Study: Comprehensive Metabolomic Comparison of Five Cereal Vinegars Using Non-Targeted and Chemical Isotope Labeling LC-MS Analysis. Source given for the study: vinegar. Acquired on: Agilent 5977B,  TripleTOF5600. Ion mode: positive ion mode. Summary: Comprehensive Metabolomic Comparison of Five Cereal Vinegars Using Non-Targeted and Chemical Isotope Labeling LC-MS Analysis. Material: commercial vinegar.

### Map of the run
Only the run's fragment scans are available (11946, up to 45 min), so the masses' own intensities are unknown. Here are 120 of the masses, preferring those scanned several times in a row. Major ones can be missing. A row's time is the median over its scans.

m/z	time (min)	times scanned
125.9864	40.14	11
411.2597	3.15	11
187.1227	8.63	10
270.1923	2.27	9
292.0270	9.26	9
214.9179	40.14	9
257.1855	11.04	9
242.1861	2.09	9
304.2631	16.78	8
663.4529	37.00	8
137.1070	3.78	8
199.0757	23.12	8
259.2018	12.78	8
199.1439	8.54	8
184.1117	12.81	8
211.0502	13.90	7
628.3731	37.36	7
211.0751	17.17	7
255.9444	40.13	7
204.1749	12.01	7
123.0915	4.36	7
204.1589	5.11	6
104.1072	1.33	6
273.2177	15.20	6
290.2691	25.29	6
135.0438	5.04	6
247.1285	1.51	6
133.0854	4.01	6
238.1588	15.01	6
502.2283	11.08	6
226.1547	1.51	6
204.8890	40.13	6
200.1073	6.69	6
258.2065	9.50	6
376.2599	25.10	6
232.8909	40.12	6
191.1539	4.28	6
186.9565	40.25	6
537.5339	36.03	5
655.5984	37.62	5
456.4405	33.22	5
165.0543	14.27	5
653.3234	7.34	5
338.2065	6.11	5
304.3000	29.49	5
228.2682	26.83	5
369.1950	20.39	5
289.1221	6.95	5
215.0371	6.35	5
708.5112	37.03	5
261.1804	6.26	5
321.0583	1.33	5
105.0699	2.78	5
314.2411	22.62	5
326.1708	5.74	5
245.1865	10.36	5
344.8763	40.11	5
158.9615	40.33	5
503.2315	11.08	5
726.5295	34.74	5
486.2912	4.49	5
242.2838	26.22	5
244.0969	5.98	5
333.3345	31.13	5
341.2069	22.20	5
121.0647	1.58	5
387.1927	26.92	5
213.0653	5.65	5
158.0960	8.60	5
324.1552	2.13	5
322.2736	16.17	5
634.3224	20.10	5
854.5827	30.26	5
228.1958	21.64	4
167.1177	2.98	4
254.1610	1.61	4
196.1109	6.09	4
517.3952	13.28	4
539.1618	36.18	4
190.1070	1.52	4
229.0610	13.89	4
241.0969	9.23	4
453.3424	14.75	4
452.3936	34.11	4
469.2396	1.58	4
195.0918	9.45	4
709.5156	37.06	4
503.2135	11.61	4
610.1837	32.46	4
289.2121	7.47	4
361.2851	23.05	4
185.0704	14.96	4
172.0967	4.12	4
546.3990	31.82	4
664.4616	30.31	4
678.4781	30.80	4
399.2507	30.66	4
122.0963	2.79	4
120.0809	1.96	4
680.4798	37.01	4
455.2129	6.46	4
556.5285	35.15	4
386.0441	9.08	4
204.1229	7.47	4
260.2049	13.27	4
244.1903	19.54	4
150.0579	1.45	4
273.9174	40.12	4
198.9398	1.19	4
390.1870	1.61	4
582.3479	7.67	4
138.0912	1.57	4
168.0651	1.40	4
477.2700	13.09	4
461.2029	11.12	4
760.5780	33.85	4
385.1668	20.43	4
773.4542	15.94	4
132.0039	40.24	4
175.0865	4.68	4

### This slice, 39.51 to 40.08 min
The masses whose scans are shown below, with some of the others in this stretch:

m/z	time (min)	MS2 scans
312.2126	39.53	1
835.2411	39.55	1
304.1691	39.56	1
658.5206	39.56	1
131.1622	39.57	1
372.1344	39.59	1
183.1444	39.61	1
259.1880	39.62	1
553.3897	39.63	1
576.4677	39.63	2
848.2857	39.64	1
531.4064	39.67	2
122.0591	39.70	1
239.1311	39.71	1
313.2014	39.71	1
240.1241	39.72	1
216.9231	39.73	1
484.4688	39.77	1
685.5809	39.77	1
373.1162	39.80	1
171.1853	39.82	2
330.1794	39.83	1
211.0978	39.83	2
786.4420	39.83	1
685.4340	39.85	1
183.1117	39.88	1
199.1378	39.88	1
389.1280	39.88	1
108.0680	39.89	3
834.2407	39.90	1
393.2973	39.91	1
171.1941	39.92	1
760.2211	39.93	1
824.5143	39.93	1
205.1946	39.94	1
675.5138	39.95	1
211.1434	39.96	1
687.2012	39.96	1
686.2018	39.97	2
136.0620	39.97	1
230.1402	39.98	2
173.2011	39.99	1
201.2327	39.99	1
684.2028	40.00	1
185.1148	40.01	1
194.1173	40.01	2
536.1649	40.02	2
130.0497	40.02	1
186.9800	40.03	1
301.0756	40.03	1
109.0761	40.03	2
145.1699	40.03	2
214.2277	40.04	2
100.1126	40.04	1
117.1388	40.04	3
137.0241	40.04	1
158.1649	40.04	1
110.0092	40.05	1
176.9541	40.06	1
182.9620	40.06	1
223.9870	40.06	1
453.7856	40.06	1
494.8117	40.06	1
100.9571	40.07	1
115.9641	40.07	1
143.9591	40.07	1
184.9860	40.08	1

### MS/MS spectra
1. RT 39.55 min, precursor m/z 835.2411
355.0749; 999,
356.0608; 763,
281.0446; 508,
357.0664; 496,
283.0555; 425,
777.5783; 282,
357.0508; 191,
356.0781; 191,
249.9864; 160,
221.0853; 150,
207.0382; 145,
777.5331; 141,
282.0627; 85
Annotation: Best ion formula, uncertain: C40H44NaO18+. (p = 0.57)

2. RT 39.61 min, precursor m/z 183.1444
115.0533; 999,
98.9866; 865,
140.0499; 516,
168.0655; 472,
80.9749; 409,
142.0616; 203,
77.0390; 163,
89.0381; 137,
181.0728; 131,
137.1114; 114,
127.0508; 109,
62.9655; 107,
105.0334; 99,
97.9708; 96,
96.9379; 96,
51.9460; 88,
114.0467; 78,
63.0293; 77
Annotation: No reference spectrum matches. No formula scored well.

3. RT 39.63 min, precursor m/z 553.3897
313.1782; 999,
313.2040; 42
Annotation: The ion is C30H58NaO5S+. Another ion of the same compound would help confirm this.

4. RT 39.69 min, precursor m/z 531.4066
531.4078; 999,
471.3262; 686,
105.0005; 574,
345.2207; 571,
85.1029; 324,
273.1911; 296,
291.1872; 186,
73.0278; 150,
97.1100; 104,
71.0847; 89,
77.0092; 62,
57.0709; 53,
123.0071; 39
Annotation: The ion is C30H59O5S+. A better scan would help confirm this.

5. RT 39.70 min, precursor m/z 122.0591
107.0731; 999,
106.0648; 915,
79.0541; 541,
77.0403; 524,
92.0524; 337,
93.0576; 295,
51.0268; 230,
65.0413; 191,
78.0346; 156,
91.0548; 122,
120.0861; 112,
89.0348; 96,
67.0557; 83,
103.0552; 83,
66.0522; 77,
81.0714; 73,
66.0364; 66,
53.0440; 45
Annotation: Best ion formula, uncertain: C7H8NO+. The call may need more than this one scan.

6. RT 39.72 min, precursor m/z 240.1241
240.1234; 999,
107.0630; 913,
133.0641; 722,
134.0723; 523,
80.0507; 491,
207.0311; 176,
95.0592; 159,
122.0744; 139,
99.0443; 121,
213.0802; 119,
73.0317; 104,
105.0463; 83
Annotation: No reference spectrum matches. Formula candidates: C12H19ClN3+, score 0.09. By mass alone: 80.0507 C5H6N+.

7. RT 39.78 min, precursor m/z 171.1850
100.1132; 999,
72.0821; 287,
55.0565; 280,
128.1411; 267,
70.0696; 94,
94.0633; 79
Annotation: Likely formula C10H22N2 ([M+H]+, ion C10H23N2+). (p = 0.85).
Peaks: 72.0821: C4H10N+ loss of C6H13N; 100.1132: C6H14N+ loss of C4H9N

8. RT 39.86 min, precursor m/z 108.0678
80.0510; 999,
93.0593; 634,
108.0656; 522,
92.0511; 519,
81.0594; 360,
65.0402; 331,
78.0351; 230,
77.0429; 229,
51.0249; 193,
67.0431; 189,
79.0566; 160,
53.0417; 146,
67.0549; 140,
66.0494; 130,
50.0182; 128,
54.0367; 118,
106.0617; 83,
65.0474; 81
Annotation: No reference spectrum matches. No formula scored well. Precursor loses 3 H2O to 54.0367. By mass alone: 78.0351 C5H4N+, 67.0549 C5H7+.

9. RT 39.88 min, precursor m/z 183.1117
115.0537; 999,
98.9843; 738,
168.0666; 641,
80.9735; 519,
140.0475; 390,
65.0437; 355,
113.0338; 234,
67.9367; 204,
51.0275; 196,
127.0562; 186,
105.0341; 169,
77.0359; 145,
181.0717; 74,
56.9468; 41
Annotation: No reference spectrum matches. No formula scored well. By mass alone: 113.0338 C4H5N2O2+.

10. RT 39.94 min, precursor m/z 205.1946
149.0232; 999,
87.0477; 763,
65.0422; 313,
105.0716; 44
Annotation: Best ion formula, uncertain: C15H25+. The call may need more than this one scan. Much of the strong signal is not assigned to this ion.

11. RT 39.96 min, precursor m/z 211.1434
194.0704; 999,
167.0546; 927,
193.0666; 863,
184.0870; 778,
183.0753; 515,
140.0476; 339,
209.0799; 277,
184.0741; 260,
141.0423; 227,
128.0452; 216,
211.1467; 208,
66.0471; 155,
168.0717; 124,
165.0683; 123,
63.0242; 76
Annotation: Best ion formula, uncertain: C11H19N2O2+. Another ion of the same compound would help confirm this.

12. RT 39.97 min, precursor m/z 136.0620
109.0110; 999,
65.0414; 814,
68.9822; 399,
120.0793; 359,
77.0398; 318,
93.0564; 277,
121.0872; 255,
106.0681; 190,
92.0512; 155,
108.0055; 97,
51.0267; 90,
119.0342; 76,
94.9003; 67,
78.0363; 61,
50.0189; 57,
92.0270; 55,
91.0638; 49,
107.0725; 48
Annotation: The ion is C5H6N5+.

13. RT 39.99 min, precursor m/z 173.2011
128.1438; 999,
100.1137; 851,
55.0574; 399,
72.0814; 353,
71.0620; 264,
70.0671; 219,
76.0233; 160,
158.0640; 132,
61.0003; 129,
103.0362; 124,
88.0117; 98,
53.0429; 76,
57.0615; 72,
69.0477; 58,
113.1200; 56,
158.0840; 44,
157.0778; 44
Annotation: Likely formula C10H24N2 ([M+H]+, ion C10H25N2+). Much of the strong signal is not assigned to this ion.

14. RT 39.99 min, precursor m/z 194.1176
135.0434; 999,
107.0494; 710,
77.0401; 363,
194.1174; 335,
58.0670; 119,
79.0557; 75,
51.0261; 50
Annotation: The ion is C11H16NO2+. (p = 1.00).
Candidates, with the chance of each: (4-carboxyphenyl)methyl-trimethylazanium, C[N+](C)(C)Cc1ccc(C(=O)O)cc1 as [M]+ 14%; 2-phenyl-2-(trimethylazaniumyl)acetate, C[N+](C)(C)C(C(=O)[O-])c1ccccc1 as [M+H]+ 3%; C[N+](C)(C)CC(=O)c1ccc(O)cc1 as [M]+ (in silico) 3%; not listed 80%
Peaks: 107.0494: C7H7O+ loss of C4H9NO; 135.0434: C8H7O2+ loss of C3H9N; 194.1174: C11H16NO2+ (precursor)

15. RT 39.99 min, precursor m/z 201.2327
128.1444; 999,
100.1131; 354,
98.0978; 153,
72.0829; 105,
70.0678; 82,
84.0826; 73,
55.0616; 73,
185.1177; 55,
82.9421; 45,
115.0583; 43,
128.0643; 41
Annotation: The ion is C12H29N2+. A better scan would help confirm this. (p = 0.94).
Peaks: 98.0978: C6H12N+; 100.1131: C6H14N+; 128.1444: C8H18N+ loss of C4H11N

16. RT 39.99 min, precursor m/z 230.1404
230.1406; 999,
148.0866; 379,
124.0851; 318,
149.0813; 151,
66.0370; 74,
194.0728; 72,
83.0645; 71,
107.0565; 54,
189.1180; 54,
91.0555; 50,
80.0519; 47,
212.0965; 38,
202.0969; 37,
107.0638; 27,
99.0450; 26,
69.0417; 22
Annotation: Best ion formula, uncertain: C12H16N5+. A better scan would help confirm this.

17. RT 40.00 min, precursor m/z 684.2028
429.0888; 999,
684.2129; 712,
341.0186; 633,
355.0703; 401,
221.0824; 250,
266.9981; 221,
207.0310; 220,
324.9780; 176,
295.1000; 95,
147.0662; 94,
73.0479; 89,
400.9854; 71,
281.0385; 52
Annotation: Reads as siloxane background ion. (p = 0.95)

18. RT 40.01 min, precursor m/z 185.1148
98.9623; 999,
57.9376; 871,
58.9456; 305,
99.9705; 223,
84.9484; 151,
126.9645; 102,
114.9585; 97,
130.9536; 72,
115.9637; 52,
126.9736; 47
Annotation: Reads as inorganic or metal-containing ion. (p = 0.80)

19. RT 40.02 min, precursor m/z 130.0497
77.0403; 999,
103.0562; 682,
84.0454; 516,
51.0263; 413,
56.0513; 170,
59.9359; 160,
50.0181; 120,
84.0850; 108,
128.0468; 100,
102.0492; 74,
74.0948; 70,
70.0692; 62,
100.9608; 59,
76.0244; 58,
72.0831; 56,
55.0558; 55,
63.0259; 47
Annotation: The ion is C5H8NO3+.

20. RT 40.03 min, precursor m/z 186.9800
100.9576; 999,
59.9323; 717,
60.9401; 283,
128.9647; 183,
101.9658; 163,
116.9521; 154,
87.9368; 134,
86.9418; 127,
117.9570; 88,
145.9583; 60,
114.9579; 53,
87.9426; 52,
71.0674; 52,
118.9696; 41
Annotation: Reads as inorganic or metal-containing ion. (p = 0.80)

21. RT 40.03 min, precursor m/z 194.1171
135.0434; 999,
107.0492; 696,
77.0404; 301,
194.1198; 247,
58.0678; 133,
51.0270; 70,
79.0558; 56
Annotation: The ion is C11H16NO2+. (p = 1.00).
Peaks: 107.0492: C7H7O+ loss of C4H9NO; 135.0434: C8H7O2+ loss of C3H9N; 194.1198: C11H16NO2+ (precursor)

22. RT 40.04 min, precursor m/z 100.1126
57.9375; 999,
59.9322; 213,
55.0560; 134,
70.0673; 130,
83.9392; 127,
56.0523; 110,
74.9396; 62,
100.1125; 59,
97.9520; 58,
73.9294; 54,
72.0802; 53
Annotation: The ion is C6H14N+. May be an in-source fragment. Much of the strong signal is not assigned to this ion.

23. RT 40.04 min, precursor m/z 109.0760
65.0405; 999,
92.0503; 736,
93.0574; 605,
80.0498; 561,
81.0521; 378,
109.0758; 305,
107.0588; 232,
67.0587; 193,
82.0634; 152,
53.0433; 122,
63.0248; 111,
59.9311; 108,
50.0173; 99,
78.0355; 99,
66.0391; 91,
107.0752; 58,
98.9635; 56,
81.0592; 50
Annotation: The ion is C6H9N2+. A better scan would help confirm this.

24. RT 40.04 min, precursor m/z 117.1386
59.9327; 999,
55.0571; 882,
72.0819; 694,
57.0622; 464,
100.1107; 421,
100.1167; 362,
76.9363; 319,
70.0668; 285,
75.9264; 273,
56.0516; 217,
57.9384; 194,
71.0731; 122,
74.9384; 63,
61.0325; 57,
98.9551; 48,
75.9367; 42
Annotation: Likely formula C6H16N2 ([M+H]+, ion C6H17N2+). Much of the strong signal is not assigned to this ion.

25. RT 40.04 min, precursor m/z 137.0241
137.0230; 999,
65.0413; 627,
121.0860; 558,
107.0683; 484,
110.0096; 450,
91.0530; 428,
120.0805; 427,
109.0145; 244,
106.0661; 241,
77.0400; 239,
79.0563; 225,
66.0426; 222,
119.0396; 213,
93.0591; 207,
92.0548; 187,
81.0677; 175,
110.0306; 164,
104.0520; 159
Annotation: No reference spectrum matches. No formula scored well.

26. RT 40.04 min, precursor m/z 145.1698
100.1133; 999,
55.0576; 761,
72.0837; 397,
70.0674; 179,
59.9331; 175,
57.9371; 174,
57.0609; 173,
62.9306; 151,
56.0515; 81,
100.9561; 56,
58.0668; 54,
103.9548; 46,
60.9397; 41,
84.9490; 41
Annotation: Likely formula C8H20N2 ([M+H]+, ion C8H21N2+). Much of the strong signal is not assigned to this ion.

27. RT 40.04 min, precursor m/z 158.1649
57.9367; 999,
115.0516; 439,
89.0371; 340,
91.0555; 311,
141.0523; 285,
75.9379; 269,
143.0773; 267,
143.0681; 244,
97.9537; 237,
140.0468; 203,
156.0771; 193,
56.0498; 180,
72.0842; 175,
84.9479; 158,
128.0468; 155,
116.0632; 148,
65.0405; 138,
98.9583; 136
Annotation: Best ion formula, uncertain: C8H20N3+. Another ion of the same compound would help confirm this. Much of the strong signal is not assigned to this ion.

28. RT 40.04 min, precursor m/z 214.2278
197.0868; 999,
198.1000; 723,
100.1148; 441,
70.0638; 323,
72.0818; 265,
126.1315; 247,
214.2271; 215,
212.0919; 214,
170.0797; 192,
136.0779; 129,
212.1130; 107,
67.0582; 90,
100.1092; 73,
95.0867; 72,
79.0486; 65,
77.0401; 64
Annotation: Best ion formula, uncertain: C12H28N3+. Another ion of the same compound would help confirm this. Much of the strong signal is not assigned to this ion.

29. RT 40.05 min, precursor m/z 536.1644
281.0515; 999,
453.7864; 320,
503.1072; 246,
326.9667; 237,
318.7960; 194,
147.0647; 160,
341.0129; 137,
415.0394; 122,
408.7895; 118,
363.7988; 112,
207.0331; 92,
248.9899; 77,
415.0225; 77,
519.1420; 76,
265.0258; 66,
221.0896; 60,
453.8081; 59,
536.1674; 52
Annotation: Reads as siloxane background ion. (p = 0.95)

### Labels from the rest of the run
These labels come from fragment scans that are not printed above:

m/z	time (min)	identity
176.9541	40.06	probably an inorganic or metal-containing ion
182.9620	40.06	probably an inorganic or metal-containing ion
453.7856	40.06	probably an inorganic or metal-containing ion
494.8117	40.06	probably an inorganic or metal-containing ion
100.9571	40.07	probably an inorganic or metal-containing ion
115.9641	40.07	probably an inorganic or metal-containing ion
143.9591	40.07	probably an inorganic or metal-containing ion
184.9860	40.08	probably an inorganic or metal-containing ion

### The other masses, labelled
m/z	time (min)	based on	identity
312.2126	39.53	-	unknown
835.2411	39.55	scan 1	tentatively C40H44NaO18+
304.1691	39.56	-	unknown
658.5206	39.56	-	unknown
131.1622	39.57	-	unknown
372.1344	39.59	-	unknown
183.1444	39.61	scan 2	unknown
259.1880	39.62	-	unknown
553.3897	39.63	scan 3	probably C30H58NaO5S+
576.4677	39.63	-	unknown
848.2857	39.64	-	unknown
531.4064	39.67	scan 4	probably C30H59O5S+
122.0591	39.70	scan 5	tentatively C7H8NO+
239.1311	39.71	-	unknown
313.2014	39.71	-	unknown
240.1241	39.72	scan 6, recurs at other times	unknown (perhaps background, or a peak's tail)
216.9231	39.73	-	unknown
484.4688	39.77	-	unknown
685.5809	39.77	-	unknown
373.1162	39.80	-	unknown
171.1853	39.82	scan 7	probably C10H22N2 [M+H]+
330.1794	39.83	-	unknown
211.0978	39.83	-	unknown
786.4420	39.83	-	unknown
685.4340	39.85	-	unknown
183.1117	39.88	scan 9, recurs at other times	unknown (perhaps background, or a peak's tail)
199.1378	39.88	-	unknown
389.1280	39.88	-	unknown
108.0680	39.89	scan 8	unknown
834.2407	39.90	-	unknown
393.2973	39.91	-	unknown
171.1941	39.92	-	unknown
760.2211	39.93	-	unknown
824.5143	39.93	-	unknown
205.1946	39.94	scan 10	tentatively C15H25+ (the spectrum may be mixed)
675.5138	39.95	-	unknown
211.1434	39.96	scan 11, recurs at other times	tentatively C11H19N2O2+ (perhaps background, or a peak's tail)
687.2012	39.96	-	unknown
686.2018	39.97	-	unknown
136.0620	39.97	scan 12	probably C5H6N5+
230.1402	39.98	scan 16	tentatively C12H16N5+
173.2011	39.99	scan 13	probably C10H24N2 [M+H]+ (the spectrum may be mixed)
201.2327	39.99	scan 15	probably C12H29N2+
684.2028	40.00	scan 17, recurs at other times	probably a siloxane background ion (perhaps background, or a peak's tail)
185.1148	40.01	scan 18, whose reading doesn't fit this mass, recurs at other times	unknown (perhaps background, or a peak's tail)
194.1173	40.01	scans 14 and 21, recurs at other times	C11H16NO2+ (perhaps background, or a peak's tail)
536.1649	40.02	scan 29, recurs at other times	probably a siloxane background ion (perhaps background, or a peak's tail)
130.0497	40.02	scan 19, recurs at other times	probably C5H8NO3+ (perhaps background, or a peak's tail)
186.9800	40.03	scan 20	probably an inorganic or metal-containing ion
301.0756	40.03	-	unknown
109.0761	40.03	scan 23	probably C6H9N2+
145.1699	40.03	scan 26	probably C8H20N2 [M+H]+ (the spectrum may be mixed)
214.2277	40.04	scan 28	tentatively C12H28N3+ (the spectrum may be mixed)
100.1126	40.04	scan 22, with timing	probably [M+H-NH3]+ of the molecule that gives 117.1388 (C6H16N2)
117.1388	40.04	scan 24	probably C6H16N2 [M+H]+ (the spectrum may be mixed)
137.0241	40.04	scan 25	unknown
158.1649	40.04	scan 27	tentatively C8H20N3+ (the spectrum may be mixed)
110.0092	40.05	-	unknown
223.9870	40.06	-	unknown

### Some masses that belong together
- At 40.04 min, 2 masses probably come from one molecule, C6H16N2: 117.1388 [M+H]+ and 100.1126 [M+H-NH3]+.